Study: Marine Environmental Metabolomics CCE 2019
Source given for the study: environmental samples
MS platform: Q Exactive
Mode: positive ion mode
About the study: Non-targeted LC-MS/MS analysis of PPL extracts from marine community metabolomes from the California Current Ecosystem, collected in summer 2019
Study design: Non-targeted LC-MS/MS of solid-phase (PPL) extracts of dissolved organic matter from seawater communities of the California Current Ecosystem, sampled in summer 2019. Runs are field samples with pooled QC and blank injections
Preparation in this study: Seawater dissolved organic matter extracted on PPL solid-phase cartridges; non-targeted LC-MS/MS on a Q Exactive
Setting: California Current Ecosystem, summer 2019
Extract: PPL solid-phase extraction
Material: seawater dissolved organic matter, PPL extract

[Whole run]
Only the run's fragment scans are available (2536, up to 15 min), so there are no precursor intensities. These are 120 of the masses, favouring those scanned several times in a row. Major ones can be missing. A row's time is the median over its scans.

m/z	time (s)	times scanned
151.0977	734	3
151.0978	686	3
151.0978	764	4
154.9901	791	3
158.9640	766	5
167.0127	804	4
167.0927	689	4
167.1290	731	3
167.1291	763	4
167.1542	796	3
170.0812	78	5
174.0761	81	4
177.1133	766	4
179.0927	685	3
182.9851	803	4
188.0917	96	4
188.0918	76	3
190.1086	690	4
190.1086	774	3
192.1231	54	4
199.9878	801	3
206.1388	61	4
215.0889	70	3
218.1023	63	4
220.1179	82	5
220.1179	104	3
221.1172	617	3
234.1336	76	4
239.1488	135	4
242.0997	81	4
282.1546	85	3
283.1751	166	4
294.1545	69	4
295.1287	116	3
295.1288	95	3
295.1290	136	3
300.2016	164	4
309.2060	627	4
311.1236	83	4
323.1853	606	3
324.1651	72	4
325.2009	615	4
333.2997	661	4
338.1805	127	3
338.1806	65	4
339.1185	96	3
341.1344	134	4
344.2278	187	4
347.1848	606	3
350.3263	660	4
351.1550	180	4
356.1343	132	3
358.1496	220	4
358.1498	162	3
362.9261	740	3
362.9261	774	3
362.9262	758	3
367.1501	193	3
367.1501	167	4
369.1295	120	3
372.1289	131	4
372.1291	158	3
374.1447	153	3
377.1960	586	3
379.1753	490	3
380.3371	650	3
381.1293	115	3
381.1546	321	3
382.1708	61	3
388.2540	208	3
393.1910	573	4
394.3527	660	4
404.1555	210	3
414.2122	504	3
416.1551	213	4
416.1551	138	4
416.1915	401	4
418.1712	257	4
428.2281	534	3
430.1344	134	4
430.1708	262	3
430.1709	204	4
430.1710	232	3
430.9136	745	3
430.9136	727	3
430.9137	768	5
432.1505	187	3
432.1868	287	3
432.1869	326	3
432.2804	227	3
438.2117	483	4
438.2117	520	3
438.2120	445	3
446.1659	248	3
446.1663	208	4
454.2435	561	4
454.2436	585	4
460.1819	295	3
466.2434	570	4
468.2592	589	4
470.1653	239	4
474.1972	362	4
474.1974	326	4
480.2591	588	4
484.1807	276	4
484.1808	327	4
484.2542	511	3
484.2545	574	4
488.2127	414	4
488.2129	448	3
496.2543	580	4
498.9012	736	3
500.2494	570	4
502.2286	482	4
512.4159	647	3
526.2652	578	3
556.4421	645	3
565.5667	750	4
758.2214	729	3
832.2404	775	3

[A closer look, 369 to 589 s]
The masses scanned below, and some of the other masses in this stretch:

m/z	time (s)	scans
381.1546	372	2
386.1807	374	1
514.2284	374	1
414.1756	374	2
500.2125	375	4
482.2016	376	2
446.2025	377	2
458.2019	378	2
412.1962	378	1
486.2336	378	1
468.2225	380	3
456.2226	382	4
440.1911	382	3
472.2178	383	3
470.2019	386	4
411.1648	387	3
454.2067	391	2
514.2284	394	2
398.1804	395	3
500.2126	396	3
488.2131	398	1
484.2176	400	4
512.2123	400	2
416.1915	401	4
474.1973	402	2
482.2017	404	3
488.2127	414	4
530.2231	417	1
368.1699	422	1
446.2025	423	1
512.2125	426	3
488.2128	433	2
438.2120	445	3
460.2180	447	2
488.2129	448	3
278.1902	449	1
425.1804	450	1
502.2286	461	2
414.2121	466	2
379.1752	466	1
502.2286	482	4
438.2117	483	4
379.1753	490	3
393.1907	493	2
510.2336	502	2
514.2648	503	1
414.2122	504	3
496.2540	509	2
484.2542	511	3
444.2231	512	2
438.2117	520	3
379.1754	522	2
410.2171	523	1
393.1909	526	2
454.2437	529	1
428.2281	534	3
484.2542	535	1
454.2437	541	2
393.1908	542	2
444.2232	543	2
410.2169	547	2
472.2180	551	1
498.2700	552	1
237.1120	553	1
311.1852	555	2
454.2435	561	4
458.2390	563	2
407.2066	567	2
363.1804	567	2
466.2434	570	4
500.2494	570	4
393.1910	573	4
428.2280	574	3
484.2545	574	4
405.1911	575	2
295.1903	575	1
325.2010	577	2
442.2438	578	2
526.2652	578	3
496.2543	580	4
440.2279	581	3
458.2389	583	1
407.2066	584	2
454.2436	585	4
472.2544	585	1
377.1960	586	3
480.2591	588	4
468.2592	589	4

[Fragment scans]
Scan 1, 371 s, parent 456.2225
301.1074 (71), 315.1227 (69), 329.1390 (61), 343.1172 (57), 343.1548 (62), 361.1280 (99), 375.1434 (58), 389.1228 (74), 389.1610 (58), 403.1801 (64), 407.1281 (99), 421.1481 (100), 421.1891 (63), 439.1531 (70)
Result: Ion C22H34NO9+, likely [M+NH4]+ of C22H30O9; structure open.

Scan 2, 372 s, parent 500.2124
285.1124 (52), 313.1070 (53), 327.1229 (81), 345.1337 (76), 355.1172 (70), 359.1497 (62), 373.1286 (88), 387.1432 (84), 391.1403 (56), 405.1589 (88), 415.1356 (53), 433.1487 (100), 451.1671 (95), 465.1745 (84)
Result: Ion formula C23H34NO11+; adduct and structure open.

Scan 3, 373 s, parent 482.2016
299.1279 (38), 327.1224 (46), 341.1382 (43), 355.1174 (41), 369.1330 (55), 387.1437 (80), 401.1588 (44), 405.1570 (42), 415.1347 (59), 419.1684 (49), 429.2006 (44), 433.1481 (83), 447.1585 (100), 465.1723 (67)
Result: Ion formula C23H32NO10+; adduct and structure open.

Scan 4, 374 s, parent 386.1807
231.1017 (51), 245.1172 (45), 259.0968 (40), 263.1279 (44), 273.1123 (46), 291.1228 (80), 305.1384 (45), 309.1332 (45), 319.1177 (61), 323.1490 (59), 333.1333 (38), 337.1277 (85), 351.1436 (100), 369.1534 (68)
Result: Ion C18H28NO8+, likely [M+NH4]+ of C18H24O8; structure open.
Peak assignments:
  m/z 245.1172 C15H17O3+
  m/z 259.0968 C15H15O4+
  m/z 263.1279 C15H19O4+ (loss of C3H9NO4)
  m/z 273.1123 C16H17O4+
  m/z 291.1228 C16H19O5+
  m/z 305.1384 C17H21O5+
  m/z 319.1177 C17H19O6+
  m/z 323.1490 C17H23O6+ (loss of CH5NO2)
  m/z 333.1333 C18H21O6+ (loss of 2 H2O + NH3)

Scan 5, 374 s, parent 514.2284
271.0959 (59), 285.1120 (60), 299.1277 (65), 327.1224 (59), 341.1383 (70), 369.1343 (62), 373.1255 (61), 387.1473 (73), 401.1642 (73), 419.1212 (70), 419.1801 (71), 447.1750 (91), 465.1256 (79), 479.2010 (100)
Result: Ion formula probably C24H36NO11+. This ion alone may not settle the call.

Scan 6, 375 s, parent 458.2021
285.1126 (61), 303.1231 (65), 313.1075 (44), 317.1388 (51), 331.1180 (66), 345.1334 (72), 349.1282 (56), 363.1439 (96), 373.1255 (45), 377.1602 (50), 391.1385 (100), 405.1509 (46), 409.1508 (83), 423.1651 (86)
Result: Ion C21H32NO10+, likely [M+NH4]+ of C21H28O10; structure open.
Peak assignments:
  m/z 313.1075 C18H17O5+
  m/z 317.1388 C18H21O5+
  m/z 331.1180 C18H19O6+
  m/z 345.1334 C19H21O6+
  m/z 349.1282 C18H21O7+
  m/z 363.1439 C19H23O7+
  m/z 377.1602 C20H25O7+
  m/z 409.1508 C20H25O9+
  m/z 423.1651 C21H27O9+ (loss of H2O + NH3)

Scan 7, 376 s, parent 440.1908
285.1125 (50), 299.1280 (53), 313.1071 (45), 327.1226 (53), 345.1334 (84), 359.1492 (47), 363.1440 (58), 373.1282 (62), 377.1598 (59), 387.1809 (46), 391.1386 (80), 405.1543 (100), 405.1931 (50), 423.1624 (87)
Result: Ion C21H30NO9+, likely [M+NH4]+ of C21H26O9; structure open.
Peak assignments:
  m/z 299.1280 C18H19O4+
  m/z 313.1071 C18H17O5+
  m/z 345.1334 C19H21O6+
  m/z 359.1492 C20H23O6+
  m/z 363.1440 C19H23O7+ (loss of C2H7NO2)
  m/z 373.1282 C20H21O7+
  m/z 377.1598 C20H25O7+ (loss of CH5NO2)

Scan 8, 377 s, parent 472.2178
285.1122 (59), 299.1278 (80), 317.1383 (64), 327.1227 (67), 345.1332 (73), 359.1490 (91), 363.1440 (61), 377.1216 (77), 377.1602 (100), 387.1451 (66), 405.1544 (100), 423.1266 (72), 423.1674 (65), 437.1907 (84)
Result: Ion C22H34NO10+, likely [M+NH4]+ of C22H30O10; structure open.

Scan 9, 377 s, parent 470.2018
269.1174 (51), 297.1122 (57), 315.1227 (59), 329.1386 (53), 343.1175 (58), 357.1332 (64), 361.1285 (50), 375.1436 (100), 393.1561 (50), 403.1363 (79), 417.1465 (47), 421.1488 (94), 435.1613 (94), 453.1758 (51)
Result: Ion C22H32NO10+, likely [M+NH4]+ of C22H28O10; structure open.

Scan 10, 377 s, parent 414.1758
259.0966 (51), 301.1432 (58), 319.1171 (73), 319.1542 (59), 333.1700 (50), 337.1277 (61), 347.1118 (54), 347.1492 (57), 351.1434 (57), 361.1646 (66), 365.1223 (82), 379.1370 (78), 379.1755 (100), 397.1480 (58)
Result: Ion formula C19H28NO9+; adduct and structure open.

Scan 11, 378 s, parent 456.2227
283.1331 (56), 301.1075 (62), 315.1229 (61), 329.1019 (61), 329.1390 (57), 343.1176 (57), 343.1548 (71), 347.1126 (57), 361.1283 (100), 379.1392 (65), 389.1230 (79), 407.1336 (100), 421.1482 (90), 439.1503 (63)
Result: Ion C22H34NO9+, likely [M+NH4]+ of C22H30O9; structure open.

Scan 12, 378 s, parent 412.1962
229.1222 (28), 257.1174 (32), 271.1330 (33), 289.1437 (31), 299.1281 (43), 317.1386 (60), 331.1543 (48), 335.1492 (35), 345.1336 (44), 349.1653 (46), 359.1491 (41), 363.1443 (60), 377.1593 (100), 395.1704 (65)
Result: Ion C20H30NO8+, likely [M+NH4]+ of C20H26O8; structure open.
Peak assignments:
  m/z 229.1222 C15H17O2+ (loss of C5H13NO6)
  m/z 271.1330 C17H19O3+
  m/z 289.1437 C17H21O4+ (loss of C3H9NO4)
  m/z 299.1281 C18H19O4+
  m/z 317.1386 C18H21O5+
  m/z 331.1543 C19H23O5+
  m/z 335.1492 C18H23O6+ (loss of C2H7NO2)
  m/z 345.1336 C19H21O6+
  m/z 349.1653 C19H25O6+ (loss of CH5NO2)
  m/z 359.1491 C20H23O6+ (loss of 2 H2O + NH3)
  m/z 363.1443 C19H23O7+
  m/z 395.1704 C20H27O8+ (loss of NH3)

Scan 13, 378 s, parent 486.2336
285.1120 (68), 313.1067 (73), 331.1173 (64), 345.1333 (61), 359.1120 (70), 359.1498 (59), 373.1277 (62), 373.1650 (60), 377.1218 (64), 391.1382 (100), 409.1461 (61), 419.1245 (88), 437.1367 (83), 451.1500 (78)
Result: Reads as calcium adduct ion (CaC18H39N4O7Na+).

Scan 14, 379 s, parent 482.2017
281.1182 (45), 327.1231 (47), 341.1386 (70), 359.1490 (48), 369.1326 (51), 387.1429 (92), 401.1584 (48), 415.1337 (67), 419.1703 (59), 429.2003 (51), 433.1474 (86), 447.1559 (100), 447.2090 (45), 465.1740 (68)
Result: Ion formula C23H32NO10+; adduct and structure open.

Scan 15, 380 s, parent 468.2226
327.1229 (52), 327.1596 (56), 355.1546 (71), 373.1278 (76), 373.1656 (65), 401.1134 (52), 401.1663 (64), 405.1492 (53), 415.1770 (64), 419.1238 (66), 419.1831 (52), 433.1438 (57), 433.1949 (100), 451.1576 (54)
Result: Ion C23H34NO9+, likely [M+NH4]+ of C23H30O9; structure open. Much of the strong signal is not assigned to this ion.

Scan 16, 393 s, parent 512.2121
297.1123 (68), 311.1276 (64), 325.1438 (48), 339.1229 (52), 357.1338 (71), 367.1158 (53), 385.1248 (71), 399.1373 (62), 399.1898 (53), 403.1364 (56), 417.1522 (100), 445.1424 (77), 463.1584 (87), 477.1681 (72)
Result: Ion formula C24H34NO11+; adduct and structure open. A better scan would help confirm this.

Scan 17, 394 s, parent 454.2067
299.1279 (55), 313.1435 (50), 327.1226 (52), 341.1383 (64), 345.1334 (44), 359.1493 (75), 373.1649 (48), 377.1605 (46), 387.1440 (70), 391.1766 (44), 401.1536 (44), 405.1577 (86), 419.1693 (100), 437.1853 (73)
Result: Ion C22H32NO9+, likely [M+NH4]+ of C22H28O9; structure open.

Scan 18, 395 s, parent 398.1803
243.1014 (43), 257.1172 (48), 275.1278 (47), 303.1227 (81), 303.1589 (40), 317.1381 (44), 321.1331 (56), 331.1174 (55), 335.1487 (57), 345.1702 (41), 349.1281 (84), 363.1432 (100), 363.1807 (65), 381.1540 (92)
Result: Ion formula C19H28NO8+; adduct and structure open.

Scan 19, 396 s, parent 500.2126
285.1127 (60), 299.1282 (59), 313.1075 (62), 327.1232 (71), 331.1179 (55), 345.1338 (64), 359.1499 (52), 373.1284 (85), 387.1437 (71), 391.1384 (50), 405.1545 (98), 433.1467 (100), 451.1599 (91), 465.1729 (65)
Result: Ion formula C23H34NO11+; adduct and structure open.

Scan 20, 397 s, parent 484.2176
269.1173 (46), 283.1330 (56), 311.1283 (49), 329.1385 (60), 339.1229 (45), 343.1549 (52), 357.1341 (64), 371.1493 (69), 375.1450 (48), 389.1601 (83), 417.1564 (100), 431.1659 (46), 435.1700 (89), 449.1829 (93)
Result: Ion formula C23H34NO10+; adduct and structure open.

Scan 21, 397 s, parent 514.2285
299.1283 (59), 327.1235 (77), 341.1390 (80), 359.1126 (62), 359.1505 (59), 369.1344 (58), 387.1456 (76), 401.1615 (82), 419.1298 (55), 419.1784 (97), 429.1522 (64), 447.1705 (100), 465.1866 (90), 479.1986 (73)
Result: Ion formula probably C24H36NO11+. A better scan would help confirm this.

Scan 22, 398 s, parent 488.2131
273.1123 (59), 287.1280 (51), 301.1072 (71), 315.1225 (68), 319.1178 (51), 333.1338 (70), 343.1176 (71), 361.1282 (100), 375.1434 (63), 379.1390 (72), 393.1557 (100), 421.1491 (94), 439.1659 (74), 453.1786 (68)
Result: Ion C22H34NO11+, likely [M+NH4]+ of C22H30O11; structure open.

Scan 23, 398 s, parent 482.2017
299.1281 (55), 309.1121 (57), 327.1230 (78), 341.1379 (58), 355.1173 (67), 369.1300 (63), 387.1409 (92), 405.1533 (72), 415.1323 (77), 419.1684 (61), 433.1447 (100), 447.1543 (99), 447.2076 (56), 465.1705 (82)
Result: Ion formula C23H32NO10+; adduct and structure open.

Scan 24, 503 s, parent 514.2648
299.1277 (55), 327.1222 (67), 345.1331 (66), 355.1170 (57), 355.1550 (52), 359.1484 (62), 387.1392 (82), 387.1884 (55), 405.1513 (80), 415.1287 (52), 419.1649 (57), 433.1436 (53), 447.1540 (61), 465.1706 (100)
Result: Ion formula probably C25H40NO10+. This ion alone may not settle the call. Much of the strong signal is not assigned to this ion.

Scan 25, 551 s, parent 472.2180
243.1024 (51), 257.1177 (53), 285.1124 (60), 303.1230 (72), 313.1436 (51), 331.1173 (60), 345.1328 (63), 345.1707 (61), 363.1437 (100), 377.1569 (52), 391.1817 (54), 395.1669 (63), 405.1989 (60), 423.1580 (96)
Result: Ion C22H34NO10+, likely [M+NH4]+ of C22H30O10; structure open.

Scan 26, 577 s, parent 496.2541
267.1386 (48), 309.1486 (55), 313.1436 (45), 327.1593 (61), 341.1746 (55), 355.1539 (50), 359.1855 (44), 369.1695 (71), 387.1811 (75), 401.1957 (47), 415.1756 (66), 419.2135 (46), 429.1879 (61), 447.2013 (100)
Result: Ion C25H38NO9+, likely [M+NH4]+ of C25H34O9; structure open.

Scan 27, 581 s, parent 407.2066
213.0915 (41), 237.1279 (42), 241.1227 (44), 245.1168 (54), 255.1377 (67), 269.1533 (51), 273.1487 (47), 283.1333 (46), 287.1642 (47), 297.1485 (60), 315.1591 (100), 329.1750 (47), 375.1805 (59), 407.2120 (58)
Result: No formula scored well. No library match.

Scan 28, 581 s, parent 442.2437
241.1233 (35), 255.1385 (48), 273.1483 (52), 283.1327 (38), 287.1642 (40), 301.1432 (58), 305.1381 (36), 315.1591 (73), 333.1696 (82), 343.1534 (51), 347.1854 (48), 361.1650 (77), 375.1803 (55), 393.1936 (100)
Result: Ion C22H36NO8+, likely [M+NH4]+ of C22H32O8; structure open.

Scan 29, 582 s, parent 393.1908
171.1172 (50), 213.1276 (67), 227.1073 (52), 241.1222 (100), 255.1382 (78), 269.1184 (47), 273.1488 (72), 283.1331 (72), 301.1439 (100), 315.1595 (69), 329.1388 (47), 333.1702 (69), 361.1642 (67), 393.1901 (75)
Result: Ion C21H29O7+, likely [M+H]+ of C21H28O7; structure open.
Peak assignments:
  m/z 171.1172 C13H15+
  m/z 213.1276 C15H17O+ (loss of C6H12O6)
  m/z 227.1073 C15H15O2+ (loss of C6H14O5)
  m/z 241.1222 C16H17O2+ (loss of C5H12O5)
  m/z 255.1382 C17H19O2+ (loss of C4H10O5)
  m/z 273.1488 C17H21O3+ (loss of C4H8O4)
  m/z 283.1331 C18H19O3+
  m/z 301.1439 C18H21O4+ (loss of C3H8O3)
  m/z 315.1595 C19H23O4+ (loss of C2H6O3)
  m/z 329.1388 C19H21O5+
  m/z 333.1702 C19H25O5+ (loss of C2H4O2)
  m/z 393.1901 precursor

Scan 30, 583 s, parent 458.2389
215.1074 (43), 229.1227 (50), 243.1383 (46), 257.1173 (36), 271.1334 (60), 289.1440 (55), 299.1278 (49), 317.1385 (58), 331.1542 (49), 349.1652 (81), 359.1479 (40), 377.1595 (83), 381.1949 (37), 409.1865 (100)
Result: Ion C22H36NO9+, likely [M+NH4]+ of C22H32O9; structure open.
Peak assignments:
  m/z 215.1074 C14H15O2+
  m/z 229.1227 C15H17O2+
  m/z 243.1383 C16H19O2+
  m/z 331.1542 C19H23O5+
  m/z 349.1652 C19H25O6+
  m/z 377.1595 C20H25O7+
  m/z 409.1865 C21H29O8+

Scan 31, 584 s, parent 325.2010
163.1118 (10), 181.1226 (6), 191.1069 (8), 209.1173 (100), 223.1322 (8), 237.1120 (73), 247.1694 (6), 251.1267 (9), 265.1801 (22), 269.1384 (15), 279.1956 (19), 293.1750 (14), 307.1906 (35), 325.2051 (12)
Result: Ion C18H29O5+, likely [M+H]+ of C18H28O5; structure open.
Peak assignments:
  m/z 163.1118 C11H15O+ (loss of C7H14O4)
  m/z 181.1226 C11H17O2+ (loss of C7H12O3)
  m/z 191.1069 C12H15O2+ (loss of C6H14O3)
  m/z 209.1173 C12H17O3+ (loss of C6H12O2)
  m/z 237.1120 C13H17O4+ (loss of C5H12O)
  m/z 247.1694 C16H23O2+ (loss of C2H6O3)
  m/z 265.1801 C16H25O3+ (loss of C2H4O2)
  m/z 269.1384 C14H21O5+ (loss of C4H8)
  m/z 279.1956 C17H27O3+ (loss of CH2O2)
  m/z 293.1750 C17H25O4+ (loss of CH4O)
  m/z 307.1906 C18H27O4+ (loss of H2O)
  m/z 325.2051 precursor

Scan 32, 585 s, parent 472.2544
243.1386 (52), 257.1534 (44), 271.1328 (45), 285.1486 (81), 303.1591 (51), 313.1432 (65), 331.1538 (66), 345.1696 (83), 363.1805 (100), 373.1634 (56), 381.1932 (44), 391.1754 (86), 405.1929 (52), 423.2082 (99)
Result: Ion formula C23H38NO9+; adduct and structure open.

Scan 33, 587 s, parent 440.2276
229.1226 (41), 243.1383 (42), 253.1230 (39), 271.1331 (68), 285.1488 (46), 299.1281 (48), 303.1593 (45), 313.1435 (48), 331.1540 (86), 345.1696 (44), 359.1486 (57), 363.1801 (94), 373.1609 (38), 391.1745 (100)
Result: Ion C22H34NO8+, likely [M+NH4]+ of C22H30O8; structure open.
Peak assignments:
  m/z 229.1226 C15H17O2+
  m/z 243.1383 C16H19O2+ (loss of C6H15NO6)
  m/z 303.1593 C18H23O4+ (loss of C4H11NO4)
  m/z 313.1435 C19H21O4+
  m/z 331.1540 C19H23O5+
  m/z 345.1696 C20H25O5+

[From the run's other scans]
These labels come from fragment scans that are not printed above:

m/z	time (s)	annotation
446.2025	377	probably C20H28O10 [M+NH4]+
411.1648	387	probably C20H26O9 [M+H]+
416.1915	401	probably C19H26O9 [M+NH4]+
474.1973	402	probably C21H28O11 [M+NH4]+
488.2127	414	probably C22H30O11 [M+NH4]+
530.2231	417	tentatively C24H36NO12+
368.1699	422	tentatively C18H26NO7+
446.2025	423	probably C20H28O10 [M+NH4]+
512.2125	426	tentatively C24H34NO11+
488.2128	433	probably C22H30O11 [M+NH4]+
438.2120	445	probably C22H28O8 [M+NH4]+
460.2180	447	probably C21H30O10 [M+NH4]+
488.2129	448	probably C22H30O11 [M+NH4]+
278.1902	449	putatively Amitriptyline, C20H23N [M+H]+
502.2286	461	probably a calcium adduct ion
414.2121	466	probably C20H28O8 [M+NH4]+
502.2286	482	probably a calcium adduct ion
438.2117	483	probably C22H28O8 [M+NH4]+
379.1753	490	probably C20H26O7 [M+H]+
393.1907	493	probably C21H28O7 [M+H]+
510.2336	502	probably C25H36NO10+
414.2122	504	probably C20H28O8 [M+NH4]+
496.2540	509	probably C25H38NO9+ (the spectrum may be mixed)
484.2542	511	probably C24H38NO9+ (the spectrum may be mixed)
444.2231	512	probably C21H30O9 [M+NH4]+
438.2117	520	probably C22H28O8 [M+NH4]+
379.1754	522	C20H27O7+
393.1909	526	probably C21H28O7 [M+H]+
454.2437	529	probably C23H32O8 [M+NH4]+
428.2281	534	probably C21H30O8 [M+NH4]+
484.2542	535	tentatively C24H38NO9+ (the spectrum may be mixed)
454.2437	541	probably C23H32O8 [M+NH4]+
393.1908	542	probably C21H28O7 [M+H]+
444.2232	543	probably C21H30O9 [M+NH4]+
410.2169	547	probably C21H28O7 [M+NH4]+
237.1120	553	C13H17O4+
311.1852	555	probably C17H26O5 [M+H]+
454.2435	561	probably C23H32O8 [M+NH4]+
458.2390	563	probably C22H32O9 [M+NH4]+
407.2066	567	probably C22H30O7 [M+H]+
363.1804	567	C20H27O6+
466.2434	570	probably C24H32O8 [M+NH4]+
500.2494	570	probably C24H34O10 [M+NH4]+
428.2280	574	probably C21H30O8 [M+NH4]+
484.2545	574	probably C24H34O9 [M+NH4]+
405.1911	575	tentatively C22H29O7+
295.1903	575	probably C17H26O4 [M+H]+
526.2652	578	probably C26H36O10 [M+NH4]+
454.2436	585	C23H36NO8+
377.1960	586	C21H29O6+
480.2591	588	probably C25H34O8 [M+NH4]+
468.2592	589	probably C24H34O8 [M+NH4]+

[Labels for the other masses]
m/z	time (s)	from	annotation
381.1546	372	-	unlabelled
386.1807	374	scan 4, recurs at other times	probably C18H24O8 [M+NH4]+ (perhaps background, or a peak's tail)
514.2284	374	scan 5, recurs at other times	tentatively C24H36NO11+ (perhaps background, or a peak's tail)
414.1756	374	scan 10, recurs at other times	probably C19H28NO9+ (perhaps background, or a peak's tail)
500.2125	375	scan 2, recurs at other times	probably C23H34NO11+ (perhaps background, or a peak's tail)
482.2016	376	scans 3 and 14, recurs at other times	probably C23H32NO10+ (perhaps background, or a peak's tail)
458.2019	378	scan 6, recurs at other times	probably C21H28O10 [M+NH4]+ (perhaps background, or a peak's tail)
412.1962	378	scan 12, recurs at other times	probably C20H26O8 [M+NH4]+ (perhaps background, or a peak's tail)
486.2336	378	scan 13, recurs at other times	probably a calcium adduct ion (perhaps background, or a peak's tail)
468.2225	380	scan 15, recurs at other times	probably C23H30O9 [M+NH4]+ (the spectrum may be mixed) (perhaps background, or a peak's tail)
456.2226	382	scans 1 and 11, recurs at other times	probably C22H30O9 [M+NH4]+ (perhaps background, or a peak's tail)
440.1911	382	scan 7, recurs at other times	probably C21H26O9 [M+NH4]+ (perhaps background, or a peak's tail)
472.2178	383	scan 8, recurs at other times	probably C22H30O10 [M+NH4]+ (perhaps background, or a peak's tail)
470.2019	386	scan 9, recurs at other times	probably C22H28O10 [M+NH4]+ (perhaps background, or a peak's tail)
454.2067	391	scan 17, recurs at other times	probably C22H28O9 [M+NH4]+ (perhaps background, or a peak's tail)
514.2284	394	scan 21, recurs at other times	tentatively C24H36NO11+ (perhaps background, or a peak's tail)
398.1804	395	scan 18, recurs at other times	probably C19H28NO8+ (perhaps background, or a peak's tail)
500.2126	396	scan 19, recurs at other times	probably C23H34NO11+ (perhaps background, or a peak's tail)
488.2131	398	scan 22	probably C22H30O11 [M+NH4]+
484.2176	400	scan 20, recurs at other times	probably C23H34NO10+ (perhaps background, or a peak's tail)
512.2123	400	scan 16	probably C24H34NO11+
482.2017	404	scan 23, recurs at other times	probably C23H32NO10+ (perhaps background, or a peak's tail)
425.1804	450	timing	probably [M+H-H2O]+ of the molecule that gives 460.2180 (C21H30O10)
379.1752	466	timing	probably [M+H-H2O]+ of the molecule that gives 414.2121 (C20H28O8)
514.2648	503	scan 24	tentatively C25H40NO10+ (the spectrum may be mixed)
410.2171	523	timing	probably [M+NH4]+ of the molecule that gives 393.1909 (C21H28O7)
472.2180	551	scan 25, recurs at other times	probably C22H30O10 [M+NH4]+ (perhaps background, or a peak's tail)
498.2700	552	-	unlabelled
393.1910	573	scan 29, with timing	probably [M+H-H2O]+ of the molecule that gives 428.2280 (C21H30O8)
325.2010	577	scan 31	probably C18H28O5 [M+H]+
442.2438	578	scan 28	probably C22H32O8 [M+NH4]+
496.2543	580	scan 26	probably C25H34O9 [M+NH4]+
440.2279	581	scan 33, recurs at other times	probably C22H30O8 [M+NH4]+ (perhaps background, or a peak's tail)
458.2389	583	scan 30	probably C22H32O9 [M+NH4]+
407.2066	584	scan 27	unlabelled
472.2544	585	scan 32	probably C23H38NO9+

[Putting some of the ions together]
- At 447 s, 2 masses probably come from one molecule, C21H30O10: 460.2180 [M+NH4]+ and 425.1804 [M+H-H2O]+.
- At 466 s, 2 masses probably come from one molecule, C20H28O8: 414.2121 [M+NH4]+ and 379.1752 [M+H-H2O]+.
- At 526 s, 2 masses probably come from one molecule, C21H28O7: 393.1909 [M+H]+ and 410.2171 [M+NH4]+.
- At 574 s, 2 masses probably come from one molecule, C21H30O8: 428.2280 [M+NH4]+ and 393.1910 [M+H-H2O]+.